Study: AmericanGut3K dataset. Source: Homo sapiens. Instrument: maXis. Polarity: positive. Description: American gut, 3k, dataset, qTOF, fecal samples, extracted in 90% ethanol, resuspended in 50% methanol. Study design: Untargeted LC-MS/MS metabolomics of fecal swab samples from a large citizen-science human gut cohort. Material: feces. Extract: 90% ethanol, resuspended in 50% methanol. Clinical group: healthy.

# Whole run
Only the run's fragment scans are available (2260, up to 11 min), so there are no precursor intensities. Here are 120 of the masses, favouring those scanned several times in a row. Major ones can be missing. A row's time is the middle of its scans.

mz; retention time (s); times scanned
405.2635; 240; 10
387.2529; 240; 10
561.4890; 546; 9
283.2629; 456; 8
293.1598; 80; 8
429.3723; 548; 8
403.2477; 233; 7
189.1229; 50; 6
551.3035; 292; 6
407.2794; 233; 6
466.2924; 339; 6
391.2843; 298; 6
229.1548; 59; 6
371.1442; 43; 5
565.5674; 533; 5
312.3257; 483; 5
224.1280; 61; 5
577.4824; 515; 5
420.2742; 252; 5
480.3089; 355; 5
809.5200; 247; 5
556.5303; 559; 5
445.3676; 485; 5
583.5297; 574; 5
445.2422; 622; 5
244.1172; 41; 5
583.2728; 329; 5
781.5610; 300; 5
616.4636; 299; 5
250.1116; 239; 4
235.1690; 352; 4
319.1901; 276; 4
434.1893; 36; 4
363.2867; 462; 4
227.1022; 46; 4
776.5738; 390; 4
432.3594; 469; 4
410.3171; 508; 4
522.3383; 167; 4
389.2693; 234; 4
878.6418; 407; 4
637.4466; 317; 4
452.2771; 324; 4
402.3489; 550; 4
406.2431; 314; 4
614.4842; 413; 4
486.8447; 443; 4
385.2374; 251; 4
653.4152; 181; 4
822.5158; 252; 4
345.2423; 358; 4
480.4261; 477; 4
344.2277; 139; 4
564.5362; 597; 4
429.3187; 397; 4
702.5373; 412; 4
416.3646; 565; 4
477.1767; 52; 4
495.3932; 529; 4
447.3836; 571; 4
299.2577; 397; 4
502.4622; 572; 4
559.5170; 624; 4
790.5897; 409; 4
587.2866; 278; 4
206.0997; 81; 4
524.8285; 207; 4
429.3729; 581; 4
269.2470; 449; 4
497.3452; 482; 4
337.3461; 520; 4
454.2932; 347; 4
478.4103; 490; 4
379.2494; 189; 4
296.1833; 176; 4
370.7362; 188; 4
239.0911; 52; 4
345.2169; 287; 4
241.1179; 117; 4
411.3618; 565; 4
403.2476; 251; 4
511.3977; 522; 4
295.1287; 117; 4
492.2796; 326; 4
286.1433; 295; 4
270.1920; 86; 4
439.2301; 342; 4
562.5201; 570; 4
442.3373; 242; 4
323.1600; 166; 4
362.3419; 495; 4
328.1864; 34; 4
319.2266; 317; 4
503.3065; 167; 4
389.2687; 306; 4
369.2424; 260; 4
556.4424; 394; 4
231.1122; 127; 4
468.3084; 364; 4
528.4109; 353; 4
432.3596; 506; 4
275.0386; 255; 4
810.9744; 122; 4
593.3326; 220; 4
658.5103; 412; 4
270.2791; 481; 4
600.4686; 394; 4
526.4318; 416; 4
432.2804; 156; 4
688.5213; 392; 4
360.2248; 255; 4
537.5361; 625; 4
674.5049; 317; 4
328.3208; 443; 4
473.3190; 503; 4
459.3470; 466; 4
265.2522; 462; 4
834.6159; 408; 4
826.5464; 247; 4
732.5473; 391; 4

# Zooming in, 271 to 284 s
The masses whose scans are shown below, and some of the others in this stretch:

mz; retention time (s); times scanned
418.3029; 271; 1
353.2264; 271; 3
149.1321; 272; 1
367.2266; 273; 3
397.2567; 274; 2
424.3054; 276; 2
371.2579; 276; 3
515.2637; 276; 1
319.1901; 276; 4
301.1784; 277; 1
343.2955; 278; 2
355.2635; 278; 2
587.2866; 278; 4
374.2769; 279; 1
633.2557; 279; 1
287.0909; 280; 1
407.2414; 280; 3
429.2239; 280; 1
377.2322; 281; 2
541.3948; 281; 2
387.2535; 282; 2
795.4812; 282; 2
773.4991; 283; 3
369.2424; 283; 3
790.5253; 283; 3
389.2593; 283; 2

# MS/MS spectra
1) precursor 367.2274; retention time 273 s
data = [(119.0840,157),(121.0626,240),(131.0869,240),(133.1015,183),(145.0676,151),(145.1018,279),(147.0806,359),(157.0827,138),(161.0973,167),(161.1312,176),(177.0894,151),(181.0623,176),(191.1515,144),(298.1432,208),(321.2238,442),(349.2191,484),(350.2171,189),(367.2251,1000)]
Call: Ion formula C24H31O3+; adduct and structure open. This scan alone may not settle the call.

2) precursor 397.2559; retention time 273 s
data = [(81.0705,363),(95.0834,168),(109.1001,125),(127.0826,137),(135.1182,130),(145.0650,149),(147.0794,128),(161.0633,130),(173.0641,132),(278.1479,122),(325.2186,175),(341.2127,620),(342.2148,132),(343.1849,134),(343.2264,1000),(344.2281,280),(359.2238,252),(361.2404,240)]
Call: Tentative composition C22H37O6+. This scan alone may not settle the call.

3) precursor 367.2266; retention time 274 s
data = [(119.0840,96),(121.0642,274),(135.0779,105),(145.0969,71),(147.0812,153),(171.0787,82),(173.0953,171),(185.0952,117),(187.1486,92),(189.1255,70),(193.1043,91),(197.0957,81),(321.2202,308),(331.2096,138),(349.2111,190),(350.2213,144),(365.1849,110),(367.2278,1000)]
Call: Ion formula C24H31O3+; adduct and structure open.

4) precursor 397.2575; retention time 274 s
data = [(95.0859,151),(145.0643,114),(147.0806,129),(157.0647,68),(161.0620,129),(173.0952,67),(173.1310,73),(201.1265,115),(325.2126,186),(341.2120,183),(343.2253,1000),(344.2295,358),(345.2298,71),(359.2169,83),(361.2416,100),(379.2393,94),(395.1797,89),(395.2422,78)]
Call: C22H37O6+; most likely C22H36O6 as [M+H]+. No structure assigned. Estimated probability 0.71.
Peak formulas, by exact mass:
  95.0859 = C7H11+
  145.0643 = C10H9O+
  147.0806 = C10H11O+
  157.0647 = C11H9O+
  173.0952 = C12H13O+
  201.1265 = C14H17O+
  343.2253 = C22H31O3+ loss of 3 H2O

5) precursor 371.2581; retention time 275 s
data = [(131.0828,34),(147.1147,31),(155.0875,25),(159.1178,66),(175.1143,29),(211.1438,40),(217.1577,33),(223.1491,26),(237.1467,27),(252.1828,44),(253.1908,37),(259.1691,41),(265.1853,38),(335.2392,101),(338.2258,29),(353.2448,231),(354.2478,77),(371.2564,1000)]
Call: Ion formula C24H35O3+; adduct and structure open. Possibly formed in the source.

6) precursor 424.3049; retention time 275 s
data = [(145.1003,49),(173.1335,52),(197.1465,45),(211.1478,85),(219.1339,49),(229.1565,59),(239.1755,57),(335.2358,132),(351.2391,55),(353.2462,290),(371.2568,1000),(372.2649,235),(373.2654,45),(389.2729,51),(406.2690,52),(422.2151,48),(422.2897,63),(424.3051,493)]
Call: Ion formula C24H42NO5+; adduct and structure open. Estimated probability 1.00.
Candidates for C24H38O5 [M+NH4]+, with the chance of each:
  26% 3-alpha-7-beta-12-keto, CC(CCC(=O)O)C1CCC2C3C(O)CC4CC(O)CCC4(C)C3CC(=O)C12C
  22% 7-Ketodeoxycholic acid, CC(CCC(=O)O)C1CCC2C3C(=O)CC4CC(O)CCC4(C)C3CC(O)C12C
  5% 3beta,7alpha,12alpha-Trihydroxychol-5-en-24-oic Acid, CC(CCC(=O)O)C1CCC2C3C(O)C=C4CC(O)CCC4(C)C3CC(O)C12C
  5% 3-Dehydrocholic acid, CC(CCC(=O)O)C1CCC2C3C(O)CC4CC(=O)CCC4(C)C3CC(O)C12C
  3% CC(CCC(=O)O)C1CCC2C3C(O)CC4CC(O)CCC4(C)C3C(=O)CC12C
  39% not listed
Peak formulas, by exact mass:
  145.1003 = C11H13+
  211.1478 = C16H19+
  335.2358 = C24H31O+
  353.2462 = C24H33O2+
  371.2568 = C24H35O3+ loss of 2 H2O + NH3
  372.2649 = C24H36O3+•
  424.3051 = C24H42NO5+ precursor

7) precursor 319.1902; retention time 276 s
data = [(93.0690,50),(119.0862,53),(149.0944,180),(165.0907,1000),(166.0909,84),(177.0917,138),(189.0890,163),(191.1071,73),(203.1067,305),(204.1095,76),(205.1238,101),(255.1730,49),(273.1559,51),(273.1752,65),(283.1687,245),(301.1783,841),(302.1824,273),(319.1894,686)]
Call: C19H27O4+; most likely C19H26O4 as [M+H]+. No structure assigned. Estimated probability 0.73.
Peak formulas, by exact mass:
  93.0690 = C7H9+
  119.0862 = C9H11+
  165.0907 = C10H13O2+ loss of C9H14O2
  191.1071 = C12H15O2+ loss of C7H12O2
  203.1067 = C13H15O2+ loss of C6H12O2
  255.1730 = C18H23O+ loss of CH2O2 + H2O
  283.1687 = C19H23O2+ loss of 2 H2O
  301.1783 = C19H25O3+ loss of H2O
  319.1894 = C19H27O4+ precursor

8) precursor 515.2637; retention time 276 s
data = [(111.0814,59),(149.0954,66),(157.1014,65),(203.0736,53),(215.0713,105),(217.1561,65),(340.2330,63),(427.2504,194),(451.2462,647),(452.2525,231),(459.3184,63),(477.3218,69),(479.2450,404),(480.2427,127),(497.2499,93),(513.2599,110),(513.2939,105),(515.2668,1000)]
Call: Losses from the precursor: CH2O2 + H2O to 451.2462. Low-mass fragments fit 157.1014 C12H13+. No confident formula. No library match.

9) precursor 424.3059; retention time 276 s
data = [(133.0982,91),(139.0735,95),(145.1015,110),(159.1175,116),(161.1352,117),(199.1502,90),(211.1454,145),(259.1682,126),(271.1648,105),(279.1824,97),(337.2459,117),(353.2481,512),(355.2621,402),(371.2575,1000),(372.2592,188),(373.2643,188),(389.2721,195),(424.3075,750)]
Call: Low-mass fragments fit 145.1015 C11H13+. Ranked ion formulas (unconfirmed): C24H42NO5+, score 0.38. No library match.

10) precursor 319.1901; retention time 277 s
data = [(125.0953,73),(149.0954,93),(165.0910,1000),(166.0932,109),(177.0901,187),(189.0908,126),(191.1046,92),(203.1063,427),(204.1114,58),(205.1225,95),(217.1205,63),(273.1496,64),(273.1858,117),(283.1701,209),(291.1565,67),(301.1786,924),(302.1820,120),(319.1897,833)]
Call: Ion formula C19H27O4+; adduct and structure open. Estimated probability 1.00.
Peak formulas, by exact mass:
  125.0953 = C8H13O+ loss of C11H14O3
  149.0954 = C10H13O+ loss of C9H14O3
  165.0910 = C10H13O2+ loss of C9H14O2
  177.0901 = C11H13O2+ loss of C8H14O2
  189.0908 = C12H13O2+ loss of C7H14O2
  203.1063 = C13H15O2+ loss of C6H12O2
  205.1225 = C13H17O2+ loss of C6H10O2
  283.1701 = C19H23O2+ loss of 2 H2O
  301.1786 = C19H25O3+ loss of H2O
  319.1897 = C19H27O4+ precursor

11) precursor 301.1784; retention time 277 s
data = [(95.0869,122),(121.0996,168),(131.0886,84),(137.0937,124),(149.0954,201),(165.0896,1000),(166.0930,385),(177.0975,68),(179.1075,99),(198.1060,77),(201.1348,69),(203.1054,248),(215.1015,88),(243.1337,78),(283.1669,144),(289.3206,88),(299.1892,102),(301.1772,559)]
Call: Comes out with scan 7, and together they fit one molecule, C19H26O4, as [M+H]+ there and [M+H-H2O]+ here. From this scan alone: Losses from the precursor: H2O to 283.1669. No confident formula. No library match.

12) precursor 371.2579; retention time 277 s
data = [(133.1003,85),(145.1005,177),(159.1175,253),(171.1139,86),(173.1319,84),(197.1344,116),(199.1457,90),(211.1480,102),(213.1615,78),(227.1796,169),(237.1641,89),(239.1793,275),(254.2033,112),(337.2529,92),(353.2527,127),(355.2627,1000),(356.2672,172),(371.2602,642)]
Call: Ranked ion formulas (unconfirmed): C24H35O3+, score 0.63. Under C24H35O3+: fragment formulas: 239.1793 C18H23+, 237.1641 C18H21+, 227.1796 C17H23+, 211.1480 C16H19+, 173.1319 C13H17+, 145.1005 C11H13+, 133.1003 C10H13+. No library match.

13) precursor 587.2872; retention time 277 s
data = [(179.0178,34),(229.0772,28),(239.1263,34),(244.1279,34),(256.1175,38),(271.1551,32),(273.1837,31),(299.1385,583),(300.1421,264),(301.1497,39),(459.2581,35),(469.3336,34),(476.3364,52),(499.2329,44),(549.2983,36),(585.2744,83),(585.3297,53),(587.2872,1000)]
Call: Tentative composition C33H39N4O6+. Estimated probability 0.57.
Candidates for C33H38N4O6 [M+H]+, with the chance of each:
  12% CC=C1C(=Cc2[nH]c(C=c3[nH]c(=CC4=NC(=O)C(CC)=C4C)c(C)c3CCC(=O)O)c(CCC(=O)O)c2C)N=C(O)C1C
  3% C=Cc1c(CC2=NC(=O)C(CCC(=O)O)=C2C)[nH]c(Cc2[nH]c(CC3=NC(=O)C(CCC(=O)O)=C3C)c(C)c2CC)c1C
  85% not listed
Peak formulas, by exact mass:
  239.1263 = C13H19O4+
  244.1279 = C10H18N3O4+
  256.1175 = C12H18NO5+
  271.1551 = C15H19N4O+
  273.1837 = C18H25O2+
  299.1385 = C17H19N2O3+
  301.1497 = C12H21N4O5+
  499.2329 = C29H31N4O4+ loss of C4H8O2
  587.2872 = C33H39N4O6+ precursor

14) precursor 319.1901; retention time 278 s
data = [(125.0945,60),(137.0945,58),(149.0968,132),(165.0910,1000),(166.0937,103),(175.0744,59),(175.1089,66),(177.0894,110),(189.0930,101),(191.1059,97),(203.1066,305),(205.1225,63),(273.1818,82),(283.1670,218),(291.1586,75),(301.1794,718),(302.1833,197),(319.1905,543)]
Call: C19H27O4+; most likely C19H26O4 as [M+H]+. No structure assigned. Estimated probability 0.82.
Candidates for C19H26O4 [M+H]+, with the chance of each:
  12% Cc1c(C)c2c(c(C)c1O)C=CC(C)(CCCC(C)C(=O)O)O2 (in silico)
  88% not listed
Peak formulas, by exact mass:
  165.0910 = C10H13O2+ loss of C9H14O2
  175.0744 = C11H11O2+ loss of C8H16O2
  191.1059 = C12H15O2+ loss of C7H12O2
  203.1066 = C13H15O2+ loss of C6H12O2
  205.1225 = C13H17O2+ loss of C6H10O2
  291.1586 = C17H23O4+ loss of C2H4
  301.1794 = C19H25O3+ loss of H2O
  319.1905 = C19H27O4+ precursor

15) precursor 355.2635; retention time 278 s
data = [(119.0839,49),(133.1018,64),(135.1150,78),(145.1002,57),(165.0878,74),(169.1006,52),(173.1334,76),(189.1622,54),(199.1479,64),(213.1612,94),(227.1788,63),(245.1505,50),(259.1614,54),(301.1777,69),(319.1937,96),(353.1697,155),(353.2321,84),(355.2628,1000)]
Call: Tentative composition C24H35O2+.

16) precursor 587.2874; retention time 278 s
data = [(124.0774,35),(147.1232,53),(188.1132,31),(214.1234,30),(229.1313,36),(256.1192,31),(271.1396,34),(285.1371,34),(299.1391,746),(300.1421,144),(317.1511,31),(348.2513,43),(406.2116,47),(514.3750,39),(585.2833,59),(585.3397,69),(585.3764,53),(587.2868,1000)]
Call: Tentative composition C33H39N4O6+. Estimated probability 0.60.
Peak formulas, by exact mass:
  147.1232 = C5H15N4O+
  271.1396 = C11H19N4O4+
  285.1371 = C20H17N2+
  299.1391 = C17H19N2O3+
  406.2116 = C24H28N3O3+ loss of C9H11NO3
  587.2868 = C33H39N4O6+ precursor

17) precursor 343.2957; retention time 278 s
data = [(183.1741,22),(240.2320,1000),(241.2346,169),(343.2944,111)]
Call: Ion formula C19H39N2O3+; adduct and structure open. Estimated probability 1.00. Likely class: Carboxylic acids and derivatives.
Peak formulas, by exact mass:
  240.2320 = C15H30NO+ loss of C4H9NO2
  343.2944 = C19H39N2O3+ precursor

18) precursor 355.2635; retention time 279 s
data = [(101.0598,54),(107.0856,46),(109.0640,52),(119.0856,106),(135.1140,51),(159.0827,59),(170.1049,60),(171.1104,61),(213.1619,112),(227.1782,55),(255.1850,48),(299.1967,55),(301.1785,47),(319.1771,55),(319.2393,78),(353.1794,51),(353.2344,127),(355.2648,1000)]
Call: Low-mass fragments fit 119.0856 C9H11+, 107.0856 C8H11+, 101.0598 C5H9O2+. No confident formula. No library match.

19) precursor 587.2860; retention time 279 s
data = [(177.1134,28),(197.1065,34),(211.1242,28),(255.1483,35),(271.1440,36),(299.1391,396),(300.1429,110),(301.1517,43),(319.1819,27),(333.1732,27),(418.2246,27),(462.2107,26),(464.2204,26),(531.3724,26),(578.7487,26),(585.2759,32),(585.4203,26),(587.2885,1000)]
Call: Tentative composition C33H39N4O6+. Estimated probability 0.80. Likely class: Tetrapyrroles and derivatives.
Candidates for C33H38N4O6 [M+H]+, with the chance of each:
  14% CC=C1C(=Cc2[nH]c(C=c3[nH]c(=CC4=NC(=O)C(CC)=C4C)c(C)c3CCC(=O)O)c(CCC(=O)O)c2C)N=C(O)C1C
  7% C=Cc1c(CC2=NC(=O)C(CCC(=O)O)=C2C)[nH]c(Cc2[nH]c(CC3=NC(=O)C(CCC(=O)O)=C3C)c(C)c2CC)c1C
  79% not listed
Peak formulas, by exact mass:
  197.1065 = C13H13N2+
  255.1483 = C16H19N2O+
  271.1440 = C16H19N2O2+
  299.1391 = C17H19N2O3+
  301.1517 = C14H23NO6+•
  464.2204 = C31H30NO3+ loss of C2H9N3O3
  587.2885 = C33H39N4O6+ precursor

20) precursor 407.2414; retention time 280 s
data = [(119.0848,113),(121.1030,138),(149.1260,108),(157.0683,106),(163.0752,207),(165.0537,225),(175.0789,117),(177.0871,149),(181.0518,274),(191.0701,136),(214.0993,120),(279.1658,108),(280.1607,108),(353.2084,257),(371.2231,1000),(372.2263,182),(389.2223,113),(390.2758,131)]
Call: Ion formula C23H35O6+; adduct and structure open. This scan alone may not settle the call.

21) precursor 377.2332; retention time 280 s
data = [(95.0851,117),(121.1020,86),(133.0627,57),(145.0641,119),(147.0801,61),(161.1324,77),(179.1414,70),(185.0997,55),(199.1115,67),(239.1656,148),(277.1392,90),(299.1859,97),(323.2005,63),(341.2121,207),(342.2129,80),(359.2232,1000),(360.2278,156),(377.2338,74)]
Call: Tentative composition C22H33O5+.

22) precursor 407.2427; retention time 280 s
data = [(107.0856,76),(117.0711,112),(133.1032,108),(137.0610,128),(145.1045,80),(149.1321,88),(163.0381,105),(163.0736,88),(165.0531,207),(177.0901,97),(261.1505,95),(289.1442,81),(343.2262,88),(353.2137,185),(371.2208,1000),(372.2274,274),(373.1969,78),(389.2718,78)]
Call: Ion formula C23H35O6+; adduct and structure open. Estimated probability 0.99.
Candidates for C23H34O6 [M+H]+, with the chance of each:
  19% Strophanthidol, CC12CCC3C(CCC4(O)CC(O)CCC34CO)C1(O)CCC2C1=CC(=O)OC1
  5% Sporotricale, COc1cc(O)cc2c1C(=O)OC2CCCCCCCCCC(=O)CCC(C)O
  3% 12beta-hydroxycoroglaucigenin, CC12C(O)CC3C(CCC4CC(O)CCC43CO)C1(O)CCC2C1=CC(=O)OC1
  73% not listed
Peak formulas, by exact mass:
  107.0856 = C8H11+
  149.1321 = C11H17+
  163.0381 = C9H7O3+
  177.0901 = C11H13O2+
  289.1442 = C17H21O4+ loss of C6H14O2
  343.2262 = C22H31O3+ loss of CH2O2 + H2O
  371.2208 = C23H31O4+ loss of 2 H2O
  372.2274 = C23H32O4+•

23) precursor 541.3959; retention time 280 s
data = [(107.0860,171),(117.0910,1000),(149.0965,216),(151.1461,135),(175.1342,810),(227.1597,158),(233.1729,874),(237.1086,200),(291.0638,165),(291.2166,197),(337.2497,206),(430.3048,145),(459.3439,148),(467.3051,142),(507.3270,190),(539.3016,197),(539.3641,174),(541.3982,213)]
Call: Ion formula C27H57O10+; adduct and structure open. This scan alone may not settle the call.

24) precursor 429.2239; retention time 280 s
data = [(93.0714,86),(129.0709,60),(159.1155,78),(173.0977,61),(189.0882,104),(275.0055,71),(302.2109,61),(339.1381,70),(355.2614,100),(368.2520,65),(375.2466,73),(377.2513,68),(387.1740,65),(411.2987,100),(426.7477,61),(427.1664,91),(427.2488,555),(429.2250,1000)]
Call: Ion formula C23H34NaO6+; adduct and structure open. Another ion of the same compound would help confirm this.

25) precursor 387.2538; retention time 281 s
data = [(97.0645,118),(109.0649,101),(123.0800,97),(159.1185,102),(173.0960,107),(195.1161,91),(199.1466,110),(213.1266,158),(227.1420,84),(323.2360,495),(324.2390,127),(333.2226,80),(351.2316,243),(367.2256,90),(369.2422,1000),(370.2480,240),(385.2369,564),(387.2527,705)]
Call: C24H35O4+; most likely C24H34O4 as [M+H]+. No structure assigned. Estimated probability 0.93. Likely class: Steroids and steroid derivatives.
Candidates for C24H34O4 [M+H]+, with the chance of each:
  40% 3,12-Dioxochol-4-en-24-oic Acid, CC(CCC(=O)O)C1CCC2C3CCC4=CC(=O)CCC4(C)C3CC(=O)C12C
  3% CC12CCC(=O)C=C1CCC1C2CCC2(C)C1C1CCC1C2(O)CCC(=O)O
  57% not listed
Peak formulas, by exact mass:
  97.0645 = C6H9O+
  109.0649 = C7H9O+
  123.0800 = C8H11O+
  173.0960 = C12H13O+
  195.1161 = C15H15+ loss of C9H20O4
  213.1266 = C15H17O+ loss of C9H18O3
  227.1420 = C16H19O+ loss of C8H16O3
  323.2360 = C23H31O+ loss of CH2O2 + H2O
  351.2316 = C24H31O2+ loss of 2 H2O
  369.2422 = C24H33O3+ loss of H2O
  387.2527 = C24H35O4+ precursor

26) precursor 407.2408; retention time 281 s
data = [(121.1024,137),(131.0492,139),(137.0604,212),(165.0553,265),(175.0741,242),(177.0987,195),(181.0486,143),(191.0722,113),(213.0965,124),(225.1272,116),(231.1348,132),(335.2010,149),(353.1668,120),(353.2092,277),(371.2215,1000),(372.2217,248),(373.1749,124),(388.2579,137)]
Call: Ion formula C23H35O6+; adduct and structure open. This scan alone may not settle the call. Estimated probability 0.96.
Candidates for C23H34O6 [M+H]+, with the chance of each:
  17% Strophanthidol, CC12CCC3C(CCC4(O)CC(O)CCC34CO)C1(O)CCC2C1=CC(=O)OC1
  5% Sporotricale, COc1cc(O)cc2c1C(=O)OC2CCCCCCCCCC(=O)CCC(C)O
  3% 12beta-hydroxycoroglaucigenin, CC12C(O)CC3C(CCC4CC(O)CCC43CO)C1(O)CCC2C1=CC(=O)OC1
  75% not listed
Peak formulas, by exact mass:
  131.0492 = C9H7O+
  137.0604 = C8H9O2+
  175.0741 = C11H11O2+
  181.0486 = C9H9O4+
  335.2010 = C23H27O2+
  353.2092 = C23H29O3+ loss of 3 H2O
  371.2215 = C23H31O4+ loss of 2 H2O

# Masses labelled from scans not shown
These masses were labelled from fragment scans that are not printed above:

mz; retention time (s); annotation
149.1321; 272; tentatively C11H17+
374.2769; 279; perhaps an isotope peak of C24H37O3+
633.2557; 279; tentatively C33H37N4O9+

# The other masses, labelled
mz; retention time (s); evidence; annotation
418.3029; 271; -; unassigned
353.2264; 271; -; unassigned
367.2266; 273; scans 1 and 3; probably C24H31O3+
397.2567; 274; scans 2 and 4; probably C22H36O6 [M+H]+
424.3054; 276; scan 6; C24H42NO5+
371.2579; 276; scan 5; probably C24H35O3+
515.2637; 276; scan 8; unassigned
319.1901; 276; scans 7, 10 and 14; probably C19H26O4 [M+H]+
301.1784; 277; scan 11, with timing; probably [M+H-H2O]+ of the molecule that gives 319.1901 (C19H26O4)
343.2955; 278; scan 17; C19H39N2O3+
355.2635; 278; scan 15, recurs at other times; tentatively C24H35O2+ (perhaps background, or a peak's tail)
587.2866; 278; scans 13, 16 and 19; tentatively C33H39N4O6+
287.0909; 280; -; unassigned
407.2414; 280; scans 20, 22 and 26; probably C23H35O6+
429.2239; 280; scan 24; probably C23H34NaO6+
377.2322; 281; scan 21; tentatively C22H33O5+
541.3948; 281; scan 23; probably C27H57O10+
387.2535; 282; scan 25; probably C24H34O4 [M+H]+
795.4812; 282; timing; probably [2M+Na]+ of the molecule that gives 387.2535 (C24H34O4)
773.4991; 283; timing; probably [2M+H]+ of the molecule that gives 387.2535 (C24H34O4)
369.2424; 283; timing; probably [M+H-H2O]+ of the molecule that gives 387.2535 (C24H34O4)
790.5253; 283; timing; probably [2M+NH4]+ of the molecule that gives 387.2535 (C24H34O4)
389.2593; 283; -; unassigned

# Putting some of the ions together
- At 276 s, 2 masses probably come from one molecule, C19H26O4: 319.1901 [M+H]+ and 301.1784 [M+H-H2O]+.
- At 282 s, 5 masses probably come from one molecule, C24H34O4: 387.2535 [M+H]+, 369.2424 [M+H-H2O]+, 773.4991 [2M+H]+, 795.4812 [2M+Na]+ and 790.5253 [2M+NH4]+.